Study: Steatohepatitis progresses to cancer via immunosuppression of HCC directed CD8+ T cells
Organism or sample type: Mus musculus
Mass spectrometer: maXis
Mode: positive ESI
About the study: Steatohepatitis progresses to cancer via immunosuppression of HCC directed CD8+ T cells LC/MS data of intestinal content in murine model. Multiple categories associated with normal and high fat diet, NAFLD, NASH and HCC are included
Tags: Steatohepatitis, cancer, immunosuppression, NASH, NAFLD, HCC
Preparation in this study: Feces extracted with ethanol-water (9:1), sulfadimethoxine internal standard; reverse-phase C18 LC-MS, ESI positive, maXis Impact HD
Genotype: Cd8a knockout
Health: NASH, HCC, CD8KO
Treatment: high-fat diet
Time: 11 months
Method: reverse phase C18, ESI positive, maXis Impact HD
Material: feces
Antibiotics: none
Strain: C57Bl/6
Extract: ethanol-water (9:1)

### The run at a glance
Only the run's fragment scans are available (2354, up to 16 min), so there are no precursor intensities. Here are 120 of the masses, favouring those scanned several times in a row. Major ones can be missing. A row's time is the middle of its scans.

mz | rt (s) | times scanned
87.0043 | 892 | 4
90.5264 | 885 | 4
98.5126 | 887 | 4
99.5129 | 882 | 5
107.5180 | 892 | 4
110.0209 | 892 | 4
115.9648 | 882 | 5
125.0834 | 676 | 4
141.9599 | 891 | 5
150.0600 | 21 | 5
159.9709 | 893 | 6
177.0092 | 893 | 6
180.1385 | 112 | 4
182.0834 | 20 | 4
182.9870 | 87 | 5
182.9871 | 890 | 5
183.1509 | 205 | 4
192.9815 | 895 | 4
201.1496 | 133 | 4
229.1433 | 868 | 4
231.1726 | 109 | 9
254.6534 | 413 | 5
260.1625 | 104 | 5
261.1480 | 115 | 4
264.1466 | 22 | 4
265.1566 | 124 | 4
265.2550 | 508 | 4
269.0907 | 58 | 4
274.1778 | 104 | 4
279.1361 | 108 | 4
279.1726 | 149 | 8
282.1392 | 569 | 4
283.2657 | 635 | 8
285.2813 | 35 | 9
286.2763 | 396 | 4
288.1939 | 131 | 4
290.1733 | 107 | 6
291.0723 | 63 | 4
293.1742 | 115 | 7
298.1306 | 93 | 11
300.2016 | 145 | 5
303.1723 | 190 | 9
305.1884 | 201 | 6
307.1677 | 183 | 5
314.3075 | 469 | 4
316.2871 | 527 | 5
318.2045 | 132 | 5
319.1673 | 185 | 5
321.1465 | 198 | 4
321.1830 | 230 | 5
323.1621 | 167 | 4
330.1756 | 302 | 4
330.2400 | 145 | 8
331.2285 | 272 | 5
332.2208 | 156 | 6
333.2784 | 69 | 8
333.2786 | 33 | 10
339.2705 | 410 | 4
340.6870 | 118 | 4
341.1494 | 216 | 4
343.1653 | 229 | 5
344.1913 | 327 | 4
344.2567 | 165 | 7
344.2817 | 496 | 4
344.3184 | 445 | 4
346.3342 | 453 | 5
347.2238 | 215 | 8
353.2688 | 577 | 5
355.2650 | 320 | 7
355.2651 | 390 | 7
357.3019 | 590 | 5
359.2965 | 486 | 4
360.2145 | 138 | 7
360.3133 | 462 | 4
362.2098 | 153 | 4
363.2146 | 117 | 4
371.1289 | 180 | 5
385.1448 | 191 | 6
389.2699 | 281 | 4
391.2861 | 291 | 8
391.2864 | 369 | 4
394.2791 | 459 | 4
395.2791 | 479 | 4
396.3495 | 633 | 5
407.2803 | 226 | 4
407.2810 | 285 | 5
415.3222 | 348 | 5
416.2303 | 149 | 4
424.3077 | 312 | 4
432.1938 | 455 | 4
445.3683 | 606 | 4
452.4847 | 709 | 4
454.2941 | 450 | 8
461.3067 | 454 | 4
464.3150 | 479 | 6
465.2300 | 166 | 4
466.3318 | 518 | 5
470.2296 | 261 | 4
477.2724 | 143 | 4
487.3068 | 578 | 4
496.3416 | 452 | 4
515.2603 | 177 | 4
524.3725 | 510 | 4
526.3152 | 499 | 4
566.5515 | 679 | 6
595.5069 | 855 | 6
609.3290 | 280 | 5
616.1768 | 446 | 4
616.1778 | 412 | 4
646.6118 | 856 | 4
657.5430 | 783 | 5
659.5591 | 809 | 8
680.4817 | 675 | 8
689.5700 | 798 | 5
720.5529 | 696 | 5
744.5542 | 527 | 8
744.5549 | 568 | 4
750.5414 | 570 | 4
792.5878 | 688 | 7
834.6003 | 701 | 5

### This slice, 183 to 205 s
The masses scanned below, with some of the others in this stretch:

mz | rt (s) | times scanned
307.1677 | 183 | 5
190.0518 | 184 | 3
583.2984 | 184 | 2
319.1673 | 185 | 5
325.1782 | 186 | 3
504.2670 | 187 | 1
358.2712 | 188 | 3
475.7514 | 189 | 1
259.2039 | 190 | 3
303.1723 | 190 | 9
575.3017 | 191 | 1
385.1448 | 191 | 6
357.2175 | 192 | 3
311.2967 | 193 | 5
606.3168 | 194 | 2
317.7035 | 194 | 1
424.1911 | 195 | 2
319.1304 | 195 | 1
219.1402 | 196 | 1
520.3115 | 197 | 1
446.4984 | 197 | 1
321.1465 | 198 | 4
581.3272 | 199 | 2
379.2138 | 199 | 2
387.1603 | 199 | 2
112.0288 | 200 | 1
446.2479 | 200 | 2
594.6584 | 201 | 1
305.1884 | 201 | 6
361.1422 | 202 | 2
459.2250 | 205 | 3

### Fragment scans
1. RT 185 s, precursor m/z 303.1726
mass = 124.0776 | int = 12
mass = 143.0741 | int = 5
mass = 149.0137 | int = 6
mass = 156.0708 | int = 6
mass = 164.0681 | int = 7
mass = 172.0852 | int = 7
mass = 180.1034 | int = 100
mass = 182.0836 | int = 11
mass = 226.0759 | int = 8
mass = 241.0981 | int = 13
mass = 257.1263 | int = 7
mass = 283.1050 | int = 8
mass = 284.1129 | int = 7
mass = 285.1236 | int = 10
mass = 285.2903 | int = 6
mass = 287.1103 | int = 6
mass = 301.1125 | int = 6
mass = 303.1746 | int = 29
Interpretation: Likely formula C17H22N2O3 ([M+H]+, ion C17H23N2O3+). This scan alone may not settle the call.
Peak assignments:
  m/z 180.1034 C10H14NO2+
  m/z 241.0981 C14H13N2O2+
  m/z 257.1263 C15H17N2O2+

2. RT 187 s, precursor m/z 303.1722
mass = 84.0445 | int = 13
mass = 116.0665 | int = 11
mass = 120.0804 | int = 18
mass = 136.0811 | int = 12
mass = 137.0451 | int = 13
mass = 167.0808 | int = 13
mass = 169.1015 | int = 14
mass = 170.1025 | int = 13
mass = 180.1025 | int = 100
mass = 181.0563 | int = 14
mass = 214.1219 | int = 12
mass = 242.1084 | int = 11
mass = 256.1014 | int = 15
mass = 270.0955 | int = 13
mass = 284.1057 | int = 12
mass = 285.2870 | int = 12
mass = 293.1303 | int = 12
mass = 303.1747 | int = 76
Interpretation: By mass alone: 169.1015 C13H13+. No formula scored well. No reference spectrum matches.

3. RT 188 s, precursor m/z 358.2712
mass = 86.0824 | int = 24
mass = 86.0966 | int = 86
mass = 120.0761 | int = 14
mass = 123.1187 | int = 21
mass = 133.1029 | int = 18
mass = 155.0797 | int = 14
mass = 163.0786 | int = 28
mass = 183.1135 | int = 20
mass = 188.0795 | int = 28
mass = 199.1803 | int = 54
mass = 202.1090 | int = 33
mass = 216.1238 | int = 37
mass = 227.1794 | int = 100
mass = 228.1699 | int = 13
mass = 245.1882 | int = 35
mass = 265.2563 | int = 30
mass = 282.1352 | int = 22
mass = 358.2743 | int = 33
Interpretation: Likely formula C18H35N3O4 ([M+H]+, ion C18H36N3O4+). This scan alone may not settle the call.
Peak assignments:
  m/z 86.0966 C5H12N+
  m/z 120.0761 C3H10N3O2+
  m/z 155.0797 C7H11N2O2+
  m/z 183.1135 C9H15N2O2+
  m/z 199.1803 C11H23N2O+
  m/z 202.1090 C9H16NO4+
  m/z 216.1238 C10H18NO4+
  m/z 227.1794 C17H23+
  m/z 228.1699 C11H22N3O2+

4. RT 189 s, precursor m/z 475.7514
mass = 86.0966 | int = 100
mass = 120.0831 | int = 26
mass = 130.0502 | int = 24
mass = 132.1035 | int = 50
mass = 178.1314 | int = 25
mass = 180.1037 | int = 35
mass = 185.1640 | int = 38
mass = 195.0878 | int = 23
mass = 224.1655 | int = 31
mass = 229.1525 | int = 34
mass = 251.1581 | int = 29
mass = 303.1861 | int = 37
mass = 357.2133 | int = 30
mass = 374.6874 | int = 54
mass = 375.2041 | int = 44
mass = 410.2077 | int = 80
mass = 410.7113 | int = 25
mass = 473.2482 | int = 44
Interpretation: By mass alone: 132.1035 C6H14NO2+, 86.0966 C5H12N+. Commonly read as 86.0966 (leucine or isoleucine immonium), though other structures fit. No formula scored well. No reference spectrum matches.

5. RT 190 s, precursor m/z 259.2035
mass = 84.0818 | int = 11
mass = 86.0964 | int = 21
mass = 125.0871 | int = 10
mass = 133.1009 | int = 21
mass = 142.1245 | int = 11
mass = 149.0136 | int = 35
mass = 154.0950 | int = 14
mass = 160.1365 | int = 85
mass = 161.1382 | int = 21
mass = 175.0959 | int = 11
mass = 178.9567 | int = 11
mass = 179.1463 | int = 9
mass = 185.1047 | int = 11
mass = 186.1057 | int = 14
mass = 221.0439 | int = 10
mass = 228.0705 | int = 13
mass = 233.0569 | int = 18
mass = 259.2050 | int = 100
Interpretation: By mass alone: 86.0964 C5H12N+, 84.0818 C5H10N+. Commonly read as 86.0964 (leucine or isoleucine immonium), though other structures fit. No formula scored well. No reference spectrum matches.

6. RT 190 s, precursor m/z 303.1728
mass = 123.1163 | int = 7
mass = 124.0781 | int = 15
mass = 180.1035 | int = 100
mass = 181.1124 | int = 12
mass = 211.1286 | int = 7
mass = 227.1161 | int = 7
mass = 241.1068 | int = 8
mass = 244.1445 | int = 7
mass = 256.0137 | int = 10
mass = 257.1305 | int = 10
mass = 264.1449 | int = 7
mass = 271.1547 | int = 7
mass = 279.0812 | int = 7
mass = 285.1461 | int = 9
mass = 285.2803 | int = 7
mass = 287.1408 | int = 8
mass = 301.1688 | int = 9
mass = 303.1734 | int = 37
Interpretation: Likely formula C17H22N2O3 ([M+H]+, ion C17H23N2O3+). This scan alone may not settle the call.
Peak assignments:
  m/z 123.1163 C9H15+
  m/z 180.1035 C10H14NO2+
  m/z 227.1161 C14H15N2O+
  m/z 257.1305 C15H17N2O2+
  m/z 287.1408 C16H19N2O3+

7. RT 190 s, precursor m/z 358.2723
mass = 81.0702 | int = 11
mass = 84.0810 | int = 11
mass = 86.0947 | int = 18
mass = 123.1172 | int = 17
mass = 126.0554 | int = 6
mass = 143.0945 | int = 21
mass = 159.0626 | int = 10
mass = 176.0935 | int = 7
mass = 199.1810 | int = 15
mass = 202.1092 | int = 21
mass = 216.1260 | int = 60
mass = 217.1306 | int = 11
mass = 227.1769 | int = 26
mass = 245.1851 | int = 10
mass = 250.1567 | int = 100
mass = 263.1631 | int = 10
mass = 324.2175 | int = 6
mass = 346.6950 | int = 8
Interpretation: Tentative composition C18H36N3O4+. This scan alone may not settle the call.
Peak assignments:
  m/z 81.0702 C6H9+
  m/z 84.0810 C5H10N+
  m/z 86.0947 C5H12N+
  m/z 123.1172 C9H15+
  m/z 126.0554 C6H8NO2+
  m/z 199.1810 C11H23N2O+
  m/z 202.1092 C9H16NO4+
  m/z 245.1851 C12H25N2O3+
Ranked candidates for C18H35N3O4 [M+H]+:
  Leu-leu-leu, CC(C)CC(N)C(=O)NC(CC(C)C)C(=O)NC(CC(C)C)C(=O)O, p=0.09
  Ile-Ile-Ile, CCC(C)C(N)C(=O)NC(C(=O)NC(C(=O)O)C(C)CC)C(C)CC, p=0.07
  Leu-Ile-Ile, CCC(C)C(NC(=O)C(NC(=O)C(N)CC(C)C)C(C)CC)C(=O)O, p=0.05
  Ile-Ile-Leu, CCC(C)C(N)C(=O)NC(C(=O)NC(CC(C)C)C(=O)O)C(C)CC, p=0.04
  Ile-Leu-Ile, CCC(C)C(N)C(=O)NC(CC(C)C)C(=O)NC(C(=O)O)C(C)CC, p=0.04
  not listed, p=0.71

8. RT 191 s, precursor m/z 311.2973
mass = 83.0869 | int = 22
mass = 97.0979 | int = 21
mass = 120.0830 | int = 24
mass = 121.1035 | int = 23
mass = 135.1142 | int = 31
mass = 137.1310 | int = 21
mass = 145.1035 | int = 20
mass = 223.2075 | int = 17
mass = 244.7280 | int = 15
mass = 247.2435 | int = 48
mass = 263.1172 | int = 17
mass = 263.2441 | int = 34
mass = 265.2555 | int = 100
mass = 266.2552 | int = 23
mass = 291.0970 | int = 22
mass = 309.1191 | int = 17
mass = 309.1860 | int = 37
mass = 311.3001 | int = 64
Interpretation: Neutral losses: C2H6O to 265.2555. By mass alone: 83.0869 C6H11+. No formula scored well. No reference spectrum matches.

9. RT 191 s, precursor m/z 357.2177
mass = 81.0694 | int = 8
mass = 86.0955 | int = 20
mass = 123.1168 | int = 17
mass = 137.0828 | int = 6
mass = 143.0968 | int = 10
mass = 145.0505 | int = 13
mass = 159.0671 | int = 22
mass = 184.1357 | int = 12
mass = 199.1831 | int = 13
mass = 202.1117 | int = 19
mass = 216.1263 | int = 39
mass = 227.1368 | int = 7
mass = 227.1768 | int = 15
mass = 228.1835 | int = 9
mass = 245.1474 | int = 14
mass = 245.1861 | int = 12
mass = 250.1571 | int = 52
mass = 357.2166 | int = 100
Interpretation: By mass alone: 86.0955 C5H12N+. Commonly read as 86.0955 (leucine or isoleucine immonium), though other structures fit. No formula scored well. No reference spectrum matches.

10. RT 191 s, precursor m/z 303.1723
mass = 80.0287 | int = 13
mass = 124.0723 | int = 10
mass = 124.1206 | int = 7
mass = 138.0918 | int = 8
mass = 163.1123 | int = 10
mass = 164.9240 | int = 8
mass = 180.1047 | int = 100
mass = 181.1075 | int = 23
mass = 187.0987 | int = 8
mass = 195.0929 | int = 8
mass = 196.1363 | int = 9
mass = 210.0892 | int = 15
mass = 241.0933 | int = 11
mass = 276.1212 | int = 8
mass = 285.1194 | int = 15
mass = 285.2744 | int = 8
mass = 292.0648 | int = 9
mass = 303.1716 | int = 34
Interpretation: Tentative composition C17H23N2O3+. This scan alone may not settle the call. Much of the strong signal is not assigned to this ion.

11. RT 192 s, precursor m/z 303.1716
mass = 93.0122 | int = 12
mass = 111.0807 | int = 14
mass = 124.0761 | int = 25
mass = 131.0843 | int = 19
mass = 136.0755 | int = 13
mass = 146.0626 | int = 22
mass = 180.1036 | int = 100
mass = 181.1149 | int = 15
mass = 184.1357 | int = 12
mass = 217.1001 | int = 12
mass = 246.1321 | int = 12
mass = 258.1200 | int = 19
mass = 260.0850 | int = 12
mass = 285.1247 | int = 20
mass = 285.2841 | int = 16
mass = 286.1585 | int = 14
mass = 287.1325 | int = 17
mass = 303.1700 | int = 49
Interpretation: Tentative composition C17H23N2O3+. This scan alone may not settle the call.

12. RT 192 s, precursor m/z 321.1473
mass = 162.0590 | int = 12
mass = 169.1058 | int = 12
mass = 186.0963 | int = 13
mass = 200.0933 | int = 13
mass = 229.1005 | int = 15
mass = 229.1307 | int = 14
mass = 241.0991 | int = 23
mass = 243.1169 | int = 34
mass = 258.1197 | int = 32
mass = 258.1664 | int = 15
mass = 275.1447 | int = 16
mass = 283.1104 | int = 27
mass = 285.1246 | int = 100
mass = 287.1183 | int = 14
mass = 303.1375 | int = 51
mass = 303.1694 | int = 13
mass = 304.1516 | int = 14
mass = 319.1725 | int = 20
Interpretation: Tentative composition C16H21N2O5+. This spectrum alone may not be enough to confirm it.

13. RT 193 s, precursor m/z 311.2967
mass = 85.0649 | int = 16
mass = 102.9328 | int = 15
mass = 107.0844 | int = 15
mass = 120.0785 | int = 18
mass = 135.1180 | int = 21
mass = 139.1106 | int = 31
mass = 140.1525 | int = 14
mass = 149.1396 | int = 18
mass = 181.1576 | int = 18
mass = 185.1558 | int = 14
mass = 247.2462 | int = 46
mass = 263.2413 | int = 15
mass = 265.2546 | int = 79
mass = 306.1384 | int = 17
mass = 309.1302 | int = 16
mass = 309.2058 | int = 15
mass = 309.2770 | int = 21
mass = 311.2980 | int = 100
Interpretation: Composition C20H39O2+; not identified further. This scan alone may not settle the call.

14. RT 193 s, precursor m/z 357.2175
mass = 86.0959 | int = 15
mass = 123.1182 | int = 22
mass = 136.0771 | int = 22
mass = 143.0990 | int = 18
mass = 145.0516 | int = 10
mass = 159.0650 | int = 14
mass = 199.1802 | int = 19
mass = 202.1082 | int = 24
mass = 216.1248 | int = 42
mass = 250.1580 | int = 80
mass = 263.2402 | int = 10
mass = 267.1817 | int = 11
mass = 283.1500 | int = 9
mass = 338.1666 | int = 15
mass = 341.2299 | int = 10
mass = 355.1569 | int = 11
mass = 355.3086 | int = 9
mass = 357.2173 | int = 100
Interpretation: By mass alone: 123.1182 C9H15+, 86.0959 C5H12N+. Commonly read as 86.0959 (leucine or isoleucine immonium), though other structures fit. No formula scored well. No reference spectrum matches.

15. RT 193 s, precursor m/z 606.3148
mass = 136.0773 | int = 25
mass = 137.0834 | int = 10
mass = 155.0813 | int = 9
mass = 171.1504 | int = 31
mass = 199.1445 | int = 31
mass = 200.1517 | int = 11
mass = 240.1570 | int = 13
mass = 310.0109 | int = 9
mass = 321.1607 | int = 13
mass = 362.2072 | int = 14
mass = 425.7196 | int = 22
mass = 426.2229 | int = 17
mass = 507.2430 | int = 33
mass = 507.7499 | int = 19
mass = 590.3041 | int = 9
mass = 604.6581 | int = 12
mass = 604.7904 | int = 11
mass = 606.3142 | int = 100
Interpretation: Tentative composition C29H44N5O9+. This ion alone may not settle the call.
Peak assignments:
  m/z 136.0773 C8H10NO+
  m/z 155.0813 C7H11N2O2+
  m/z 171.1504 C9H19N2O+
  m/z 199.1445 C10H19N2O2+
  m/z 200.1517 C8H18N5O+
  m/z 507.2430 C24H35N4O8+
  m/z 606.3142 precursor

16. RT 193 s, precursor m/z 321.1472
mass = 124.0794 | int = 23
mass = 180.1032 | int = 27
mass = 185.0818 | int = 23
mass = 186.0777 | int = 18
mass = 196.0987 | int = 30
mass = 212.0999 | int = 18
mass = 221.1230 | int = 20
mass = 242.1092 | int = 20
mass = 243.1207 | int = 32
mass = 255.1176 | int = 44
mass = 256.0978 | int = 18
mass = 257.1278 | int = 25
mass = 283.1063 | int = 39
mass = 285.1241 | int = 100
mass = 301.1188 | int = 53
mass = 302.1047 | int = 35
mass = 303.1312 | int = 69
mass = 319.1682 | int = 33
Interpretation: Tentative composition C16H21N2O5+. This spectrum alone may not be enough to confirm it.
Peak assignments:
  m/z 180.1032 C10H14NO2+
  m/z 185.0818 C9H13O4+
  m/z 186.0777 C8H12NO4+
  m/z 243.1207 C12H19O5+
  m/z 256.0978 C15H14NO3+
  m/z 257.1278 C15H17N2O2+
  m/z 285.1241 C16H17N2O3+
  m/z 303.1312 C16H19N2O4+

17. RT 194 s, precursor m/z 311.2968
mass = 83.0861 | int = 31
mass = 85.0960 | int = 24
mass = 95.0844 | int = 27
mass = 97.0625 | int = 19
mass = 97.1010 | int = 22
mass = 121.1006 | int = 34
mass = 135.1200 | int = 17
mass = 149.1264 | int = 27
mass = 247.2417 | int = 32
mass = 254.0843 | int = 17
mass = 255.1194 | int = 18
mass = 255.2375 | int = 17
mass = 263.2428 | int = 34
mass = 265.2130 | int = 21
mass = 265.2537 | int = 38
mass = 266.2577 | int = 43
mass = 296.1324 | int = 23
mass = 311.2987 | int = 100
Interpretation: Neutral losses: C2H6O to 265.2537. By mass alone: 97.1010 C7H13+, 83.0861 C6H11+. Ranked ion formulas (unconfirmed): C20H39O2+, score 0.23. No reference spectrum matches.

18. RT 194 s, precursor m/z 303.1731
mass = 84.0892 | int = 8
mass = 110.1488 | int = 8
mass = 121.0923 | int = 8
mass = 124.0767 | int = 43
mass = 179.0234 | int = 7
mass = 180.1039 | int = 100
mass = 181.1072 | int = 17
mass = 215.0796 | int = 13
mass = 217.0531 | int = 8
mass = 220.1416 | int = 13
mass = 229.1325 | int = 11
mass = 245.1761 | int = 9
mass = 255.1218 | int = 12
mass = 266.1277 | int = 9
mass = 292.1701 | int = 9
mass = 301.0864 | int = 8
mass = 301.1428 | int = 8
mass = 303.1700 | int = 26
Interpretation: Tentative composition C17H23N2O3+. This scan alone may not settle the call. Much of the strong signal is not assigned to this ion.

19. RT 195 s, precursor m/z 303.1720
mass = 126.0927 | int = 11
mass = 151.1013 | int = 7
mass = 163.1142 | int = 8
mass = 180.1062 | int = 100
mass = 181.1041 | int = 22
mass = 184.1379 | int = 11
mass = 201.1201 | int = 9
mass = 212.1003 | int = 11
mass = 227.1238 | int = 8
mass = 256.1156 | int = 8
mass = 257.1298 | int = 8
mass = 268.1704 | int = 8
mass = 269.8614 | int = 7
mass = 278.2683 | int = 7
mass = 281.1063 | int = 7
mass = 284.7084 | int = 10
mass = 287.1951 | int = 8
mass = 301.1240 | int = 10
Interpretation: Tentative composition C17H23N2O3+. This scan alone may not settle the call. Much of the strong signal is not assigned to this ion.

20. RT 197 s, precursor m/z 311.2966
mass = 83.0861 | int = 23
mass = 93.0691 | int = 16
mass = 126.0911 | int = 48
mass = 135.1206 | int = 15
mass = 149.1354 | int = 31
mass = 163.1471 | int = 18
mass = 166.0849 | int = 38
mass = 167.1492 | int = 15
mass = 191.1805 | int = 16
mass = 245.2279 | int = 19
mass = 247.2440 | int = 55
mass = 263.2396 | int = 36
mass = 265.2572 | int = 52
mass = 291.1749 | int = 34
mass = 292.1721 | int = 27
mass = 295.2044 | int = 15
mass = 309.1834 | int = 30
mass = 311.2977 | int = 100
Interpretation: Tentative composition C20H39O2+. This scan alone may not settle the call. Much of the strong signal is not assigned to this ion.

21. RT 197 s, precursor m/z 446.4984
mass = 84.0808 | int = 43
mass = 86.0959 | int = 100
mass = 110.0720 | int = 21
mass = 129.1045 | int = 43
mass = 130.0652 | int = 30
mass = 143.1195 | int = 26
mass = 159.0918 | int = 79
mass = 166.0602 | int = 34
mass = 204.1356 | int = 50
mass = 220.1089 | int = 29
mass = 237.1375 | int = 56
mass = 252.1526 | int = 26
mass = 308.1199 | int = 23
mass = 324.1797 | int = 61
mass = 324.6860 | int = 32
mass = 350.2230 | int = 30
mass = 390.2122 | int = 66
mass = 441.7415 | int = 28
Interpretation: By mass alone: 143.1195 C7H15N2O+, 86.0959 C5H12N+, 84.0808 C5H10N+. Commonly read as 86.0959 (leucine or isoleucine immonium), 84.0808 (lysine or pipecolate immonium), though other structures fit. No formula scored well. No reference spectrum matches.

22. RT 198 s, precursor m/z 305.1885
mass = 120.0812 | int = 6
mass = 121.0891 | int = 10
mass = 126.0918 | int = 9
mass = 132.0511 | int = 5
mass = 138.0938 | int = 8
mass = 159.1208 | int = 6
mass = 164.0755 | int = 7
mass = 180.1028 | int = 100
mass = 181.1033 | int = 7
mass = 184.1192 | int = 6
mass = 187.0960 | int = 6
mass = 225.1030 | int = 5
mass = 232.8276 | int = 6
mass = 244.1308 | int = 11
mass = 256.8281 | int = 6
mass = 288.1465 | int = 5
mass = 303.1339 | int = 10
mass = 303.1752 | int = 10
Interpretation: Likely formula C17H24N2O3 ([M+H]+, ion C17H25N2O3+). This scan alone may not settle the call.
Peak assignments:
  m/z 120.0812 C8H10N+
  m/z 126.0918 C7H12NO+
  m/z 180.1028 C10H14NO2+
  m/z 225.1030 C14H13N2O+
  m/z 244.1308 C15H18NO2+

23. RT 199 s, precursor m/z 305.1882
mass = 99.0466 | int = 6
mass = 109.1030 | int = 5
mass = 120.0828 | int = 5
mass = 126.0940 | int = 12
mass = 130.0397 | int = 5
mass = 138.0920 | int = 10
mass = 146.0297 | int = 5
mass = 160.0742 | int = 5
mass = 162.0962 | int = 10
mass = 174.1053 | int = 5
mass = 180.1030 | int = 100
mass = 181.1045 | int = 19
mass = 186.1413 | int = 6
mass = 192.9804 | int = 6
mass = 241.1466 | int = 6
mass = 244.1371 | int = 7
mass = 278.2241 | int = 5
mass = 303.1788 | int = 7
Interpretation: Likely formula C17H24N2O3 ([M+H]+, ion C17H25N2O3+). This scan alone may not settle the call.
Peak assignments:
  m/z 138.0920 C8H12NO+
  m/z 160.0742 C10H10NO+
  m/z 180.1030 C10H14NO2+

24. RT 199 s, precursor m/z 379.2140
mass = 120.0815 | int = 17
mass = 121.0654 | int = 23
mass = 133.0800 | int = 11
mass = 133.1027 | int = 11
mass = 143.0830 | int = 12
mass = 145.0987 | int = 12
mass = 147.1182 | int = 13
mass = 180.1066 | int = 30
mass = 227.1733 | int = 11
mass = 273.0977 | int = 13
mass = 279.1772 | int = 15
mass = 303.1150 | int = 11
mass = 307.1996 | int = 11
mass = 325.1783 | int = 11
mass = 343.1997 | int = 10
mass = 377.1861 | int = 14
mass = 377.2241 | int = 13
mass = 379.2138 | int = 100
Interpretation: No formula scored well. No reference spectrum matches.

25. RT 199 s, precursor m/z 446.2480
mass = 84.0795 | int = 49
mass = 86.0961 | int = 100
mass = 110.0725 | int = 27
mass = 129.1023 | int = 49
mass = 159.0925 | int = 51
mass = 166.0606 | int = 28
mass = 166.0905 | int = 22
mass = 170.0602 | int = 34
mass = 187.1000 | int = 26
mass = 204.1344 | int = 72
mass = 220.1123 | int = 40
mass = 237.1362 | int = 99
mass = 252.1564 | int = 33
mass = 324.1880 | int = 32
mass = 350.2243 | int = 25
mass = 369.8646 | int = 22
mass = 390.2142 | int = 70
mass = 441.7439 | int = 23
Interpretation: By mass alone: 86.0961 C5H12N+, 84.0795 C5H10N+. Commonly read as 86.0961 (leucine or isoleucine immonium), 84.0795 (lysine or pipecolate immonium), though other structures fit. No formula scored well. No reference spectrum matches.

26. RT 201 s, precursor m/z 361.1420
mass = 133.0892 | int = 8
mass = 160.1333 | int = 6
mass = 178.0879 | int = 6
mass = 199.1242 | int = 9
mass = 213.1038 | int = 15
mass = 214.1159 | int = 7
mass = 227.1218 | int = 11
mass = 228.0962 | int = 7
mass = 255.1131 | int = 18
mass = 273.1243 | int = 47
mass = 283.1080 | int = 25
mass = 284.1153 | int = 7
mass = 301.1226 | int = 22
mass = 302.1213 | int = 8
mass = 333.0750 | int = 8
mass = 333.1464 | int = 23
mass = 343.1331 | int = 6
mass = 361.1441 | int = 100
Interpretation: Neutral losses: H2O to 343.1331, CO to 333.1464, C2H4O2 to 301.1226. No formula scored well. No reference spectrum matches.

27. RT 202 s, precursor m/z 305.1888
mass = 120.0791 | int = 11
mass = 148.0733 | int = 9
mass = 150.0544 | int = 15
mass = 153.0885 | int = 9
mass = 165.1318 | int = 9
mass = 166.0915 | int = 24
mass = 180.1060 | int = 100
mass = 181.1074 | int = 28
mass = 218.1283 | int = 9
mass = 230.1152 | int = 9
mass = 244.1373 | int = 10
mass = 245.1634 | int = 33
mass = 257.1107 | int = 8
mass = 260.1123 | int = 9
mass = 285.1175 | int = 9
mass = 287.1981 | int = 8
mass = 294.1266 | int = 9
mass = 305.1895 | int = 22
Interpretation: Tentative composition C17H25N2O3+. This scan alone may not settle the call. Much of the strong signal is not assigned to this ion.

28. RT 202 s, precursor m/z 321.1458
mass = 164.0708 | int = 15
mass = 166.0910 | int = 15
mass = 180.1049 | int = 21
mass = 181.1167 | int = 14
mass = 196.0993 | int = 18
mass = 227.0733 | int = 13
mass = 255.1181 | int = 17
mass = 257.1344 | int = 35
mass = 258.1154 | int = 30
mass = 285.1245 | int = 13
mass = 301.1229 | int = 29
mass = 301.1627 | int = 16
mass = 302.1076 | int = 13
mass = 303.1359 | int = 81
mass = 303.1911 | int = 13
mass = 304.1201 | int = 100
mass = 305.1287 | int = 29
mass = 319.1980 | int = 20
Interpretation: Neutral losses: NH3 to 304.1201, H2O to 303.1359, 2 H2O to 285.1245. Ranked ion formulas (unconfirmed): C13H25N2O5S+, score 0.35. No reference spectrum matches.

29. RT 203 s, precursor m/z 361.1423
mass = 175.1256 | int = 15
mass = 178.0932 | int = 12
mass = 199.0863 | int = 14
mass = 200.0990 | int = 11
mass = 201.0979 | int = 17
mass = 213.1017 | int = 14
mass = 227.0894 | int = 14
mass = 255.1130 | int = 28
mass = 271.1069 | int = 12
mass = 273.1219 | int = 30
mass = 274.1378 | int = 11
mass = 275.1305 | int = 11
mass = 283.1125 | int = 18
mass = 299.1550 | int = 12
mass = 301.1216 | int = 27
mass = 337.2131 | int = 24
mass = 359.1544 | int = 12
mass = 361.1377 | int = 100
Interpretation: Neutral losses: C2H4O2 to 301.1216. No formula scored well. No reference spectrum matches.

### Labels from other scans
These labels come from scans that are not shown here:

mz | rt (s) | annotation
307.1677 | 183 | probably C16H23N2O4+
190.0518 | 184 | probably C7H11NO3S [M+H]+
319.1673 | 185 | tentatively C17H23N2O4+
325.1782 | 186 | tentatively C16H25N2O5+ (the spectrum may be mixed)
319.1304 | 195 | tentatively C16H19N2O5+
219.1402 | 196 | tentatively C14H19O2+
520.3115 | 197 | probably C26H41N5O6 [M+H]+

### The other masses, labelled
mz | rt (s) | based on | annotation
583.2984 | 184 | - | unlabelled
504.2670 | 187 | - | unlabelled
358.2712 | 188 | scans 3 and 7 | probably C18H35N3O4 [M+H]+
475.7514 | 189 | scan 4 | unlabelled
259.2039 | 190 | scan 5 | unlabelled
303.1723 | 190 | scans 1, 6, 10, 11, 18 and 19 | probably C17H22N2O3 [M+H]+
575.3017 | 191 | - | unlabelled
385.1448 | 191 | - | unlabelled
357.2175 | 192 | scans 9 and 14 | unlabelled
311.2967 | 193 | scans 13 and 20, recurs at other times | probably C20H39O2+ (perhaps background, or a peak's tail)
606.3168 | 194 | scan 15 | tentatively C29H44N5O9+
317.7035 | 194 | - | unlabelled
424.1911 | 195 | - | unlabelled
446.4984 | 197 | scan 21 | unlabelled
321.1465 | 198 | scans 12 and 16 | tentatively C16H21N2O5+
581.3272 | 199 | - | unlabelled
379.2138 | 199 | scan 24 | unlabelled
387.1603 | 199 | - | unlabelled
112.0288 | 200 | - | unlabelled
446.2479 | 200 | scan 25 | unlabelled
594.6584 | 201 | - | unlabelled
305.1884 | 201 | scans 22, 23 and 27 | probably C17H24N2O3 [M+H]+
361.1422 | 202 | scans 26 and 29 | unlabelled
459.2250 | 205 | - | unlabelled